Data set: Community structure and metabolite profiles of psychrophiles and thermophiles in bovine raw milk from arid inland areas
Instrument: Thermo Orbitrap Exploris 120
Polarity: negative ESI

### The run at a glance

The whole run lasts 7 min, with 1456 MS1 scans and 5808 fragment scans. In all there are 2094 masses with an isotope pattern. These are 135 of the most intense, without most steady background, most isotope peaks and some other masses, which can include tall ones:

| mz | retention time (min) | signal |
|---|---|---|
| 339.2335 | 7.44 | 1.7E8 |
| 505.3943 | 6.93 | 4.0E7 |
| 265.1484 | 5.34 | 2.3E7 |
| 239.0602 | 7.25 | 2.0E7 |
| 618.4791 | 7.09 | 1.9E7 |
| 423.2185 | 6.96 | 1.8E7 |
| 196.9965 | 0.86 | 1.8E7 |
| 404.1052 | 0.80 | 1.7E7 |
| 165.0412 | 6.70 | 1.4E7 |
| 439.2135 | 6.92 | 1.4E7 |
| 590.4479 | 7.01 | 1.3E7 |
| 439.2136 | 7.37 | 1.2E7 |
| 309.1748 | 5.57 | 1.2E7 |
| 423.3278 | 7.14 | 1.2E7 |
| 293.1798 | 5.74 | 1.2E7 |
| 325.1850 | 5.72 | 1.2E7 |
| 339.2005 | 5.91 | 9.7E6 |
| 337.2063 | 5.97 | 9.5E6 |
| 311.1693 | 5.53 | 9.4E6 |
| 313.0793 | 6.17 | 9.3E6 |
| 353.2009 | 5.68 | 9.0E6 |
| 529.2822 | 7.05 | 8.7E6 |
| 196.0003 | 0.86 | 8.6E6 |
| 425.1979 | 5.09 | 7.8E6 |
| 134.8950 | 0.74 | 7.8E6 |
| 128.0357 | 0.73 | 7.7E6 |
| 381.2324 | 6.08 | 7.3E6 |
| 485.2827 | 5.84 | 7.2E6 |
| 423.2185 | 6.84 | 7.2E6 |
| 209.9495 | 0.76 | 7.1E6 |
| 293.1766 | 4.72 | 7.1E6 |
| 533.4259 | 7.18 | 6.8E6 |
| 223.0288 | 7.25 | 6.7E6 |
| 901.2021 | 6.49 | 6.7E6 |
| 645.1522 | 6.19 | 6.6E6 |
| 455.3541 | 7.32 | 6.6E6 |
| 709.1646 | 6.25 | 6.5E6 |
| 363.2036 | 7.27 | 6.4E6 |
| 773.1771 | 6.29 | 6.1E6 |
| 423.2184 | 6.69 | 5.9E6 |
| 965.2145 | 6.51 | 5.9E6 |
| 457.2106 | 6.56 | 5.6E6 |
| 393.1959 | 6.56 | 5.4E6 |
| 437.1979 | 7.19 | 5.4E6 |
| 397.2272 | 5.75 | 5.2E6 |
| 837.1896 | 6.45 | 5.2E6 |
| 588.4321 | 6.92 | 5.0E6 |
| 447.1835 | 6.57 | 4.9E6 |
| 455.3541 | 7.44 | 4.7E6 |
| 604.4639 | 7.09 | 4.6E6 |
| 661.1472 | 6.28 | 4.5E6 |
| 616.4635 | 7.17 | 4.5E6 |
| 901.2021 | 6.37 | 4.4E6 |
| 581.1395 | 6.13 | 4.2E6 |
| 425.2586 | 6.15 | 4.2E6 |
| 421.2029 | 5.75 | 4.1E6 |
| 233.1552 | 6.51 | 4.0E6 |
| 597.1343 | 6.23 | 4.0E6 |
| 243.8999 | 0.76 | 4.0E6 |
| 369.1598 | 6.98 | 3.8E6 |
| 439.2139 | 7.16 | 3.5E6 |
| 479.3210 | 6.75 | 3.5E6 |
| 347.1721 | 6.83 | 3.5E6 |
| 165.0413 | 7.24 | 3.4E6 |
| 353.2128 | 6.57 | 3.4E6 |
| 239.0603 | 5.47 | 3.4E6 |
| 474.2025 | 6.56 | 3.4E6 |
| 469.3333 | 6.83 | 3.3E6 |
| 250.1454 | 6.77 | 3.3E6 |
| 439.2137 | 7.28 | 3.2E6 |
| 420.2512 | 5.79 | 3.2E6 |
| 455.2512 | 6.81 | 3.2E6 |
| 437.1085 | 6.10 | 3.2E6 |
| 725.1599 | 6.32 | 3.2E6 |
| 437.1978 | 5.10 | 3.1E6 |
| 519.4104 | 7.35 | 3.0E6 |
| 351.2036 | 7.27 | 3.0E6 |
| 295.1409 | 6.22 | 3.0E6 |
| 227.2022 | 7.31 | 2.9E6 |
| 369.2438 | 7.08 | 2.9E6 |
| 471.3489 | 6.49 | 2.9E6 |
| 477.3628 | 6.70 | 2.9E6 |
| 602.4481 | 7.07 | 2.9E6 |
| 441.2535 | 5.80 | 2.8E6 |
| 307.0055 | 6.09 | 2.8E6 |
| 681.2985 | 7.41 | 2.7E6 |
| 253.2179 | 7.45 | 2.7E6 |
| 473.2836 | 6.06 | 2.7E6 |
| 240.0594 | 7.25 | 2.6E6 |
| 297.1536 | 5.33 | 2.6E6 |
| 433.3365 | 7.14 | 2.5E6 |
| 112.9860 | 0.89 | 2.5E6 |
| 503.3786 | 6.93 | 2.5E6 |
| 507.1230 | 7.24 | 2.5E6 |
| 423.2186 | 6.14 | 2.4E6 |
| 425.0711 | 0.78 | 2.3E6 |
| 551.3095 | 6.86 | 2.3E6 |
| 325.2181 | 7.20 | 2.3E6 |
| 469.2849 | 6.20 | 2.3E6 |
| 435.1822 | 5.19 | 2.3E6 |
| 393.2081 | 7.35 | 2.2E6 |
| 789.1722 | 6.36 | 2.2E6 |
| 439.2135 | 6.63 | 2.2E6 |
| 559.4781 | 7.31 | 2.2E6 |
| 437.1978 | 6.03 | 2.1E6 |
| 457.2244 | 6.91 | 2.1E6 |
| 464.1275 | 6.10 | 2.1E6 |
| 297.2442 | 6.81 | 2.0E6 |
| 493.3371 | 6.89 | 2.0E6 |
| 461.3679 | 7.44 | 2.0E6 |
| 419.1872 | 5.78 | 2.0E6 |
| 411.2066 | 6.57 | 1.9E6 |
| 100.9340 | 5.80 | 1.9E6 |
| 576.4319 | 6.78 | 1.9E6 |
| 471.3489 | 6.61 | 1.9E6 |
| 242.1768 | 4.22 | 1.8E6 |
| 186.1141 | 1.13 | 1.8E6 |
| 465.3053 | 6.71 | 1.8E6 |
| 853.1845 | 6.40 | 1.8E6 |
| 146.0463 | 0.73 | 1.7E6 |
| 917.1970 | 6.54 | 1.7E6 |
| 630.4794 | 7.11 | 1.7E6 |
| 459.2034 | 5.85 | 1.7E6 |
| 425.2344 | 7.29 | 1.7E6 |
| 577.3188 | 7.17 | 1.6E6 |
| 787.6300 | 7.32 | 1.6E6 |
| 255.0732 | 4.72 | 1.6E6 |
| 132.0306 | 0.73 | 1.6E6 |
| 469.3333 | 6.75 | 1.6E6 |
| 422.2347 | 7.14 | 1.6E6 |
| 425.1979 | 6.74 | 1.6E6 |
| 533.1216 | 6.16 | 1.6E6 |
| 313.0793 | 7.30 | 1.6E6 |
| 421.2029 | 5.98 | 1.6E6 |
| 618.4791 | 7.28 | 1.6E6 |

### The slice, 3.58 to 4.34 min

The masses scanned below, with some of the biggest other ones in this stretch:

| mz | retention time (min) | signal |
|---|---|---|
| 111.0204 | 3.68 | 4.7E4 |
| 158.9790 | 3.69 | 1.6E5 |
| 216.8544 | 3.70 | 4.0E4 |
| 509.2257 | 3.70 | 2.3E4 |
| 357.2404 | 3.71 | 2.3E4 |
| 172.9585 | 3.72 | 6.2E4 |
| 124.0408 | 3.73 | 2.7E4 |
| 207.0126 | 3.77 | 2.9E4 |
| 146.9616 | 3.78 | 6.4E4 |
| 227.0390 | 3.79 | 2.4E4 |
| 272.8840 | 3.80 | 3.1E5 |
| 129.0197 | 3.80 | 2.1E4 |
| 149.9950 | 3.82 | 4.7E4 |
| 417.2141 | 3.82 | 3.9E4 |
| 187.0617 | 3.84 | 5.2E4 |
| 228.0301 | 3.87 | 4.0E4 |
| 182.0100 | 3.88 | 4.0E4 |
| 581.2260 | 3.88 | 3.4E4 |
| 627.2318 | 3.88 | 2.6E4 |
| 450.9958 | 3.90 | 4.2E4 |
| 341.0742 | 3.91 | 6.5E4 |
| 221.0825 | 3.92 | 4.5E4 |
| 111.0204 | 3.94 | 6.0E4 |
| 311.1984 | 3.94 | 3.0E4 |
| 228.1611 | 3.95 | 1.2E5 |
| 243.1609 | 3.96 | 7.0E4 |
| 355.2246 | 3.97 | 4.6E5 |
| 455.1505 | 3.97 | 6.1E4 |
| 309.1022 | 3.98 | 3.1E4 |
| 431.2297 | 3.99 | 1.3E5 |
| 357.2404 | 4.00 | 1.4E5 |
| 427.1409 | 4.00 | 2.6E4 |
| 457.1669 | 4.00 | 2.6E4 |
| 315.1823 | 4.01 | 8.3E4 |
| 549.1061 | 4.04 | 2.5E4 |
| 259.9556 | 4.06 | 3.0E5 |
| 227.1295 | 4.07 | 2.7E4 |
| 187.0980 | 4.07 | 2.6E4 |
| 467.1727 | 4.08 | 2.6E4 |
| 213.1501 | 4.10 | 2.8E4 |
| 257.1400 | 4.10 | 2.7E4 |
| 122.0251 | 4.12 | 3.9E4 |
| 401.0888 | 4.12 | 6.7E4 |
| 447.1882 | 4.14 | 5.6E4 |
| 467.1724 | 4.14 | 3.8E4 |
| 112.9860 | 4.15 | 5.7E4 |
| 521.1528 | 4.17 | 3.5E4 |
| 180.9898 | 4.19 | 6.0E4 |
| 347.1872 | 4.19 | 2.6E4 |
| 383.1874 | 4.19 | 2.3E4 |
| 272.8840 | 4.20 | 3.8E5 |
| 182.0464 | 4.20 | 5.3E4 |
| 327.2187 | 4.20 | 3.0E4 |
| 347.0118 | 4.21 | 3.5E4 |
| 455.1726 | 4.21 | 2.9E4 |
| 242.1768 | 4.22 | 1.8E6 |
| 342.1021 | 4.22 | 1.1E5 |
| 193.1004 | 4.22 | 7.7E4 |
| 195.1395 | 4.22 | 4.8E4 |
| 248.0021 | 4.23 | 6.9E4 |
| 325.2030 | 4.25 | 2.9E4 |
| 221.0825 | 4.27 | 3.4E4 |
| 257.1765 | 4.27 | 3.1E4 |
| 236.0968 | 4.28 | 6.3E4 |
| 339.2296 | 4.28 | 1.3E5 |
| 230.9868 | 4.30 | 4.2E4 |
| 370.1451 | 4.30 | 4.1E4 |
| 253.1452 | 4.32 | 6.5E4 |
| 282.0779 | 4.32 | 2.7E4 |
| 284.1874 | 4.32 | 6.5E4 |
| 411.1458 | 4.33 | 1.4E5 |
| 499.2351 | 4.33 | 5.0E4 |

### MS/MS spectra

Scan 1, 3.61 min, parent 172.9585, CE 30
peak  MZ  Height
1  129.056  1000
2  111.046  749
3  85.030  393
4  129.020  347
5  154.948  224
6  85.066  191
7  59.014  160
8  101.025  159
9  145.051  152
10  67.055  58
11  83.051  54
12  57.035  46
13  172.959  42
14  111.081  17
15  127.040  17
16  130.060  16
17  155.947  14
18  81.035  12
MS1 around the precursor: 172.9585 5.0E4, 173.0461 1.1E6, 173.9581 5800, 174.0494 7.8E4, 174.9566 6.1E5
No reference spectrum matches. No confident formula. The spectrum may be mixed.

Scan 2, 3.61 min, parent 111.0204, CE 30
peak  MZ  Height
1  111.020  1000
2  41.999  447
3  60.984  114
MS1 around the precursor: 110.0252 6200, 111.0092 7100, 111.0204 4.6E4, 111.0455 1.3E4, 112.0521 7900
Ion C4H3N2O2-, likely [M-H]- of C4H4N2O2; structure open. A better scan would help confirm this. (p = 0.92).
Chance of each structure for C4H4N2O2 [M-H]-:
  Uracil, O=c1cc[nH]c(=O)[nH]1 0.41
  5-methylimidazole-2,4-dione, CC1=NC(=O)NC1=O 0.04
  2-methylideneimidazolidine-4,5-dione, C=C1NC(=O)C(=O)N1 0.03
  none of these 0.52
Assigned peaks:
  111.020 precursor
  41.999 CNO- loss of C3H3NO

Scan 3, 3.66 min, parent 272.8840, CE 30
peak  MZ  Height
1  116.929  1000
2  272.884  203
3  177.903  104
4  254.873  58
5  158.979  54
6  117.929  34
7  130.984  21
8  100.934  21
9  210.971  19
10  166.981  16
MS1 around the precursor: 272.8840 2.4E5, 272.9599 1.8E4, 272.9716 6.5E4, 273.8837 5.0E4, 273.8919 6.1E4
Reads as inorganic or metal-containing ion. (p = 0.80)

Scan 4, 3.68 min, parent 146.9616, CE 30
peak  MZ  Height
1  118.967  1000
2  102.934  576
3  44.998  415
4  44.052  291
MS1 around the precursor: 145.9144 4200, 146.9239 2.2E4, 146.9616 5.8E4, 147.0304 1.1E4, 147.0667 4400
Reads as inorganic or metal-containing ion. A better scan would help confirm this. (p = 0.78)

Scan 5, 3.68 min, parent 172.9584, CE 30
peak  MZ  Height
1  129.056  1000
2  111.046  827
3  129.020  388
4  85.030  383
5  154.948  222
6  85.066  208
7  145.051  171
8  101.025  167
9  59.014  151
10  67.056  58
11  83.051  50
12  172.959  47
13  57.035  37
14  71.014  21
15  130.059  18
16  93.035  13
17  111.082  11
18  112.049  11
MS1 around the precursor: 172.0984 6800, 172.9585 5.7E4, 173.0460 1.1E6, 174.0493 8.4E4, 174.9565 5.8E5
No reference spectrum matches. No confident formula. The spectrum may be mixed.

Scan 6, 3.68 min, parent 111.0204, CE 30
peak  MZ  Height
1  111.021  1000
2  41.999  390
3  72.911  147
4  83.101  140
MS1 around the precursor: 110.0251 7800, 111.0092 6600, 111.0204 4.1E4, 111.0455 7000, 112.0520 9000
Ion C4H3N2O2-, likely [M-H]- of C4H4N2O2; structure open. (p = 0.83).
Chance of each structure for C4H4N2O2 [M-H]-:
  Uracil, O=c1cc[nH]c(=O)[nH]1 0.43
  4-methylidenepyrazolidine-3,5-dione, C=C1C(=O)NNC1=O 0.04
  none of these 0.53
Assigned peaks:
  111.021 precursor
  41.999 CNO- loss of C3H3NO

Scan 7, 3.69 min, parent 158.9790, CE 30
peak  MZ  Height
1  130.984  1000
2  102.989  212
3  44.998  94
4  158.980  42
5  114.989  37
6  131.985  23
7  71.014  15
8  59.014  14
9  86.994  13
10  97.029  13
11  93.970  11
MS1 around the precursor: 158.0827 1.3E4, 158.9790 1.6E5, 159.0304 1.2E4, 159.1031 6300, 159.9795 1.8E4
Probably not a sample metabolite as such: magnesium adduct ion, MgC3H3O6-. (p = 0.86)

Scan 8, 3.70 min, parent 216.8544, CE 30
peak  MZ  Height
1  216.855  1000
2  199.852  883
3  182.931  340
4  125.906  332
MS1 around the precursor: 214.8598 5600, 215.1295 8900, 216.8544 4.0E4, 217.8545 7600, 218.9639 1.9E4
Reads as inorganic or metal-containing ion. A better scan would help confirm this. (p = 0.78)

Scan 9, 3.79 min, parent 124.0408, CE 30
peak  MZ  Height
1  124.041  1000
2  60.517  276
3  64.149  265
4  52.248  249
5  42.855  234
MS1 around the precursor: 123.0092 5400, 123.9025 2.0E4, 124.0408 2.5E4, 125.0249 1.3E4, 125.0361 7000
Composition C6H6NO2-; not identified further. A better scan would help confirm this.

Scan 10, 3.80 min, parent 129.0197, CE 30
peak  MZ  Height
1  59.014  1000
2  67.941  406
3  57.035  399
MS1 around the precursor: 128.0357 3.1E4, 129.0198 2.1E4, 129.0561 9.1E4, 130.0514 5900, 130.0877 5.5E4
Ion C5H5O4-, likely [M-H]- of C5H6O4; structure open. (p = 0.79) The spectrum may be mixed.
Assigned peaks:
  59.014 C2H3O2- loss of C3H2O2
  57.035 C3H5O- loss of C2O3

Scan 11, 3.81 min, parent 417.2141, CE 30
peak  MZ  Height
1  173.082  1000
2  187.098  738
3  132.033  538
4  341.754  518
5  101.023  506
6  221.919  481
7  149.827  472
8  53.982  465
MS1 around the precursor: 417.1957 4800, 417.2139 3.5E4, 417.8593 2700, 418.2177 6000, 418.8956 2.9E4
Best ion formula, uncertain: C20H33O9-. Much of the strong signal is not assigned to this ion.

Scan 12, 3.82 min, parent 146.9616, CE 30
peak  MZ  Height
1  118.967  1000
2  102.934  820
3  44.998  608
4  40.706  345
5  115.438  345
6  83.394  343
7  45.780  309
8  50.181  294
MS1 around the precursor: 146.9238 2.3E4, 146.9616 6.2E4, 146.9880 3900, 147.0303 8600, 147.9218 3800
Reads as inorganic or metal-containing ion. A better scan would help confirm this. (p = 0.77)

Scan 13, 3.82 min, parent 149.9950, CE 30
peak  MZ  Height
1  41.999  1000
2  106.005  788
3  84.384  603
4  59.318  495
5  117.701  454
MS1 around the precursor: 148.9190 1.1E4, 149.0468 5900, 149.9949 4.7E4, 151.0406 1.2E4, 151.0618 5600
Ion C5N3O3-, likely [M-H]- of C5HN3O3; structure open.

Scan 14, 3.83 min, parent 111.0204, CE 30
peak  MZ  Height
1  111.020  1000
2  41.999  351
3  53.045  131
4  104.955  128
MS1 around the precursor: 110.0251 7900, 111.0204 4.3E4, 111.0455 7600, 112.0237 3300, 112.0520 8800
Ion C4H3N2O2-, likely [M-H]- of C4H4N2O2; structure open. (p = 0.85).
Chance of each structure for C4H4N2O2 [M-H]-:
  Uracil, O=c1cc[nH]c(=O)[nH]1 0.43
  4-methylidenepyrazolidine-3,5-dione, C=C1C(=O)NNC1=O 0.04
  none of these 0.53
Assigned peaks:
  111.020 precursor
  41.999 CNO- loss of C3H3NO

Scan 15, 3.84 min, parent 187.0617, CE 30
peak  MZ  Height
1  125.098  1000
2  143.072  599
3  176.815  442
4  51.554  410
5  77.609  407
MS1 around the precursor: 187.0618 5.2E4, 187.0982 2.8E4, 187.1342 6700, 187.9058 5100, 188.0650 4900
Composition C8H11O5-; not identified further. A better scan would help confirm this. Much of the strong signal is not assigned to this ion.

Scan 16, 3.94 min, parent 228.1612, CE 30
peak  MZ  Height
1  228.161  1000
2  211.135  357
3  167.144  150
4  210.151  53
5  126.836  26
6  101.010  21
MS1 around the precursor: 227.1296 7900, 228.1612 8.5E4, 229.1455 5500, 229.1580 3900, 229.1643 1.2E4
Ion C12H22NO3-, likely [M-H]- of C12H23NO3; structure open. (p = 0.99).
Chance of each structure for C12H23NO3 [M-H]-:
  12-amino-12-oxododecanoic acid, NC(=O)CCCCCCCCCCC(=O)O (in silico) 0.12
  none of these 0.88
Assigned peaks:
  228.161 precursor
  211.135 C12H19O3- loss of NH3
  210.151 C12H20NO2- loss of H2O
  167.144 C11H19O- loss of CH3NO2

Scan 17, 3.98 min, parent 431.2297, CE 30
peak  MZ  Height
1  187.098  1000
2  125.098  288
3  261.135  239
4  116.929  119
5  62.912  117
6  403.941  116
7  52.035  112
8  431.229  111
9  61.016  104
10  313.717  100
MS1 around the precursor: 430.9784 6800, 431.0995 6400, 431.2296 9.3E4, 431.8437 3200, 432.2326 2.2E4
Best ion formula, uncertain: C21H35O9-.
Assigned peaks:
  431.229 precursor
  261.135 C12H21O6- loss of C9H14O3
  187.098 C9H15O4-
  125.098 C8H13O-

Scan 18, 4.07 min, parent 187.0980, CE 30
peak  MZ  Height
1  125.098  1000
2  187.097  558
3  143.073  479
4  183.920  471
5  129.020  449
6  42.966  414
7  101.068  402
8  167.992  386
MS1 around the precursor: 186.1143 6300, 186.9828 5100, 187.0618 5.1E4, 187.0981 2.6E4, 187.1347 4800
Composition C9H15O4-; not identified further. (p = 1.00).
Assigned peaks:
  187.097 precursor
  143.073 C7H11O3- loss of C2H4O
  129.020 C5H5O4- loss of C4H10
  125.098 C8H13O- loss of CH2O3

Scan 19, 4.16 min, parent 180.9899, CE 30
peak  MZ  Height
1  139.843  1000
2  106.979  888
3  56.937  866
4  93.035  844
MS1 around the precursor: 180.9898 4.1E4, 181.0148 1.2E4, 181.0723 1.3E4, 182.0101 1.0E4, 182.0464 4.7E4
Reads as inorganic or metal-containing ion. (p = 0.65)

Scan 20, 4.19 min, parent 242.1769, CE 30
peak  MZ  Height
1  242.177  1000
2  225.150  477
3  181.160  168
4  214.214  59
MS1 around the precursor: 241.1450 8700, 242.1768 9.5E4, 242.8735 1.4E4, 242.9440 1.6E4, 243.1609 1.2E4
Composition C13H24NO3-; not identified further. (p = 0.98).
Assigned peaks:
  242.177 precursor
  225.150 C13H21O3- loss of NH3
  181.160 C12H21O- loss of CH3NO2

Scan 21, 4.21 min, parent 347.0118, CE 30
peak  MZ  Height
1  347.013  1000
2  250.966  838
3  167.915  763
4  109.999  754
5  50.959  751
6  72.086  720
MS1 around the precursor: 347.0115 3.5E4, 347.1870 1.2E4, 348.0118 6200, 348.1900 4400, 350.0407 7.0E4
Reads as inorganic or metal-containing ion. (p = 0.65)

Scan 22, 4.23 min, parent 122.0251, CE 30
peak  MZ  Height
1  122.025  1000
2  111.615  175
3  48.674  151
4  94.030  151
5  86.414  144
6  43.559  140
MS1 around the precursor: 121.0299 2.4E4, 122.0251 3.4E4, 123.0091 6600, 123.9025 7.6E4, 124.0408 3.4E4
Composition C6H4NO2-; not identified further. A better scan would help confirm this.

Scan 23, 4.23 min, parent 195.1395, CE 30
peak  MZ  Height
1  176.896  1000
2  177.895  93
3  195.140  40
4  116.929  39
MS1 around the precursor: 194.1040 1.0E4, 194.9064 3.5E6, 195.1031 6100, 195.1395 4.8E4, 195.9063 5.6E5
Best ion formula, uncertain: C12H19O2-. May be an in-source fragment. The spectrum may be mixed.

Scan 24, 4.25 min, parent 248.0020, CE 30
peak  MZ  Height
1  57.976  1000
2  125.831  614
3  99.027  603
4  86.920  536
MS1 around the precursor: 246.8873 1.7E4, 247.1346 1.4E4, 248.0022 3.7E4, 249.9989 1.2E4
[M-H]- of C6H8ClN5O2S, probably Clothianidin, CN=C(NCc1cnc(Cl)s1)N[N+](=O)[O-]. (p = 0.90). Class: Azoles.
Chance of each structure for C6H8ClN5O2S [M-H]-:
  Clothianidin, CN=C(NCc1cnc(Cl)s1)N[N+](=O)[O-] 0.90
  none of these 0.10
Assigned peaks:
  57.976 CNS- loss of C5H7ClN4O2

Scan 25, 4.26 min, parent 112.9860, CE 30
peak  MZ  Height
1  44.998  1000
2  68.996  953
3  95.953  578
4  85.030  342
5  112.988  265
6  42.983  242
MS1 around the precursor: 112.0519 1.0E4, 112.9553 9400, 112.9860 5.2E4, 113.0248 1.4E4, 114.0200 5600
Composition C2F3O2-; not identified further. Much of the strong signal is not assigned to this ion.

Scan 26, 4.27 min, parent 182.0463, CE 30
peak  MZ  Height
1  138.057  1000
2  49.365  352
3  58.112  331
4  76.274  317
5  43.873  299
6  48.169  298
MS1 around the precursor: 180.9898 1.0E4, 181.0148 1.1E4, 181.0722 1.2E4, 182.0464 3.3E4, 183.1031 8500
Composition C8H8NO4-; not identified further. A better scan would help confirm this. Much of the strong signal is not assigned to this ion.

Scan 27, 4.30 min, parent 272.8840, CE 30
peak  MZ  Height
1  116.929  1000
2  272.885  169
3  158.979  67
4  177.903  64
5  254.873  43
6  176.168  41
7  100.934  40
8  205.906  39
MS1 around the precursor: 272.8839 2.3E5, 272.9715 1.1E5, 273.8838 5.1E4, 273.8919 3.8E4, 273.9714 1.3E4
Reads as inorganic or metal-containing ion. (p = 0.80)

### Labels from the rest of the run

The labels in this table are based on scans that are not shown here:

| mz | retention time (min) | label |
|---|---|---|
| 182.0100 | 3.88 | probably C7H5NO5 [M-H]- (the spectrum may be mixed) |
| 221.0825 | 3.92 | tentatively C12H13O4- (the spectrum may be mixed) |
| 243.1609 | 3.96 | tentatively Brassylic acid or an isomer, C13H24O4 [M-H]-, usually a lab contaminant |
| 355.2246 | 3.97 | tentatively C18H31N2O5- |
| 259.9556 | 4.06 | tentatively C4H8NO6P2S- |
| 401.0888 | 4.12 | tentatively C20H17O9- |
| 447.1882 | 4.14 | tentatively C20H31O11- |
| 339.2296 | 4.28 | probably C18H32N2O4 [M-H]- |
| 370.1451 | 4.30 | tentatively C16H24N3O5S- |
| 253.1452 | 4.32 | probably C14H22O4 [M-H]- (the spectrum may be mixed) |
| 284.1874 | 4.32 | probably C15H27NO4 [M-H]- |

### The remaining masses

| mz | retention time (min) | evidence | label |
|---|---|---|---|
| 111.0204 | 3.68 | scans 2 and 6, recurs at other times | probably C4H4N2O2 [M-H]- (perhaps background, or a peak's tail) |
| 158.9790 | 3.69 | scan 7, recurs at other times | probably a magnesium adduct ion (perhaps background, or a peak's tail) |
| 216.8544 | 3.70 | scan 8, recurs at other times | probably an inorganic or metal-containing ion (perhaps background, or a peak's tail) |
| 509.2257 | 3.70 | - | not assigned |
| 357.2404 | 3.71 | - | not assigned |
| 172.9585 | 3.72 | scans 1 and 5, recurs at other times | not assigned (perhaps background, or a peak's tail) |
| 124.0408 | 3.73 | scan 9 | probably C6H6NO2- |
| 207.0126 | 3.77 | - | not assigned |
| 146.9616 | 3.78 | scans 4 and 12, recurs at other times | probably an inorganic or metal-containing ion (perhaps background, or a peak's tail) |
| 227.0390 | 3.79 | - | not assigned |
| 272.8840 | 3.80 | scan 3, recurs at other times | probably an inorganic or metal-containing ion (perhaps background, or a peak's tail) |
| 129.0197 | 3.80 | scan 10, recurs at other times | probably C5H6O4 [M-H]- (the spectrum may be mixed) (perhaps background, or a peak's tail) |
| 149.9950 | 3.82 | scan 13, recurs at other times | probably C5HN3O3 [M-H]- (perhaps background, or a peak's tail) |
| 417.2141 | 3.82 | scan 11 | tentatively C20H33O9- (the spectrum may be mixed) |
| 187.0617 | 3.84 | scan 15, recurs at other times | probably C8H11O5- (the spectrum may be mixed) (perhaps background, or a peak's tail) |
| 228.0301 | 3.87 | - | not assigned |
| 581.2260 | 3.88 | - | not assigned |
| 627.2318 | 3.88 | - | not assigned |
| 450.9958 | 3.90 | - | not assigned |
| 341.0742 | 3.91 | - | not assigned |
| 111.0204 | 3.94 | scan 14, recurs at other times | probably C4H4N2O2 [M-H]- (perhaps background, or a peak's tail) |
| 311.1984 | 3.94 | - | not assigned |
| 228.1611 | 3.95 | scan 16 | probably C12H23NO3 [M-H]- |
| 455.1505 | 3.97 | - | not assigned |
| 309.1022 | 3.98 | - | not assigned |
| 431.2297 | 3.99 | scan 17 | tentatively C21H35O9- |
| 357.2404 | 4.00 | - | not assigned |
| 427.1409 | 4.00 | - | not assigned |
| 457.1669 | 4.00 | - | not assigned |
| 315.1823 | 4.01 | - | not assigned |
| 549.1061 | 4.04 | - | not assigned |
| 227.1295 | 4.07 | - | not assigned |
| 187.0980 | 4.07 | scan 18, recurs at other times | C9H15O4- (perhaps background, or a peak's tail) |
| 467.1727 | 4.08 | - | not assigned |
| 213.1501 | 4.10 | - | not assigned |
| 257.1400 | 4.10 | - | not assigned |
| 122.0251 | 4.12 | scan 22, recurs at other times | probably C6H4NO2- (perhaps background, or a peak's tail) |
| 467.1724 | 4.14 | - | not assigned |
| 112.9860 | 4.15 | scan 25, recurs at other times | probably C2F3O2- (the spectrum may be mixed) (perhaps background, or a peak's tail) |
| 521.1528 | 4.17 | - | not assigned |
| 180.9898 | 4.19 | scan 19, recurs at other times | probably an inorganic or metal-containing ion (perhaps background, or a peak's tail) |
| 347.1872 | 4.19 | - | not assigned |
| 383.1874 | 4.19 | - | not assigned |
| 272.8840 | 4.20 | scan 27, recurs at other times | probably an inorganic or metal-containing ion (perhaps background, or a peak's tail) |
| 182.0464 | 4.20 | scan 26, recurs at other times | probably C8H8NO4- (the spectrum may be mixed) (perhaps background, or a peak's tail) |
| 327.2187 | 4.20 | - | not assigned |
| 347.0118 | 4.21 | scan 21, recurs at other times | probably an inorganic or metal-containing ion (perhaps background, or a peak's tail) |
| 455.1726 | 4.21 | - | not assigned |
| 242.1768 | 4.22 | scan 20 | C13H24NO3- |
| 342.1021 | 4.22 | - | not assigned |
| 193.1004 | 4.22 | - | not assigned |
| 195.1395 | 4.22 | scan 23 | tentatively C12H19O2- (the spectrum may be mixed) |
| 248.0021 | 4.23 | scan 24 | likely Clothianidin, C6H8ClN5O2S [M-H]- |
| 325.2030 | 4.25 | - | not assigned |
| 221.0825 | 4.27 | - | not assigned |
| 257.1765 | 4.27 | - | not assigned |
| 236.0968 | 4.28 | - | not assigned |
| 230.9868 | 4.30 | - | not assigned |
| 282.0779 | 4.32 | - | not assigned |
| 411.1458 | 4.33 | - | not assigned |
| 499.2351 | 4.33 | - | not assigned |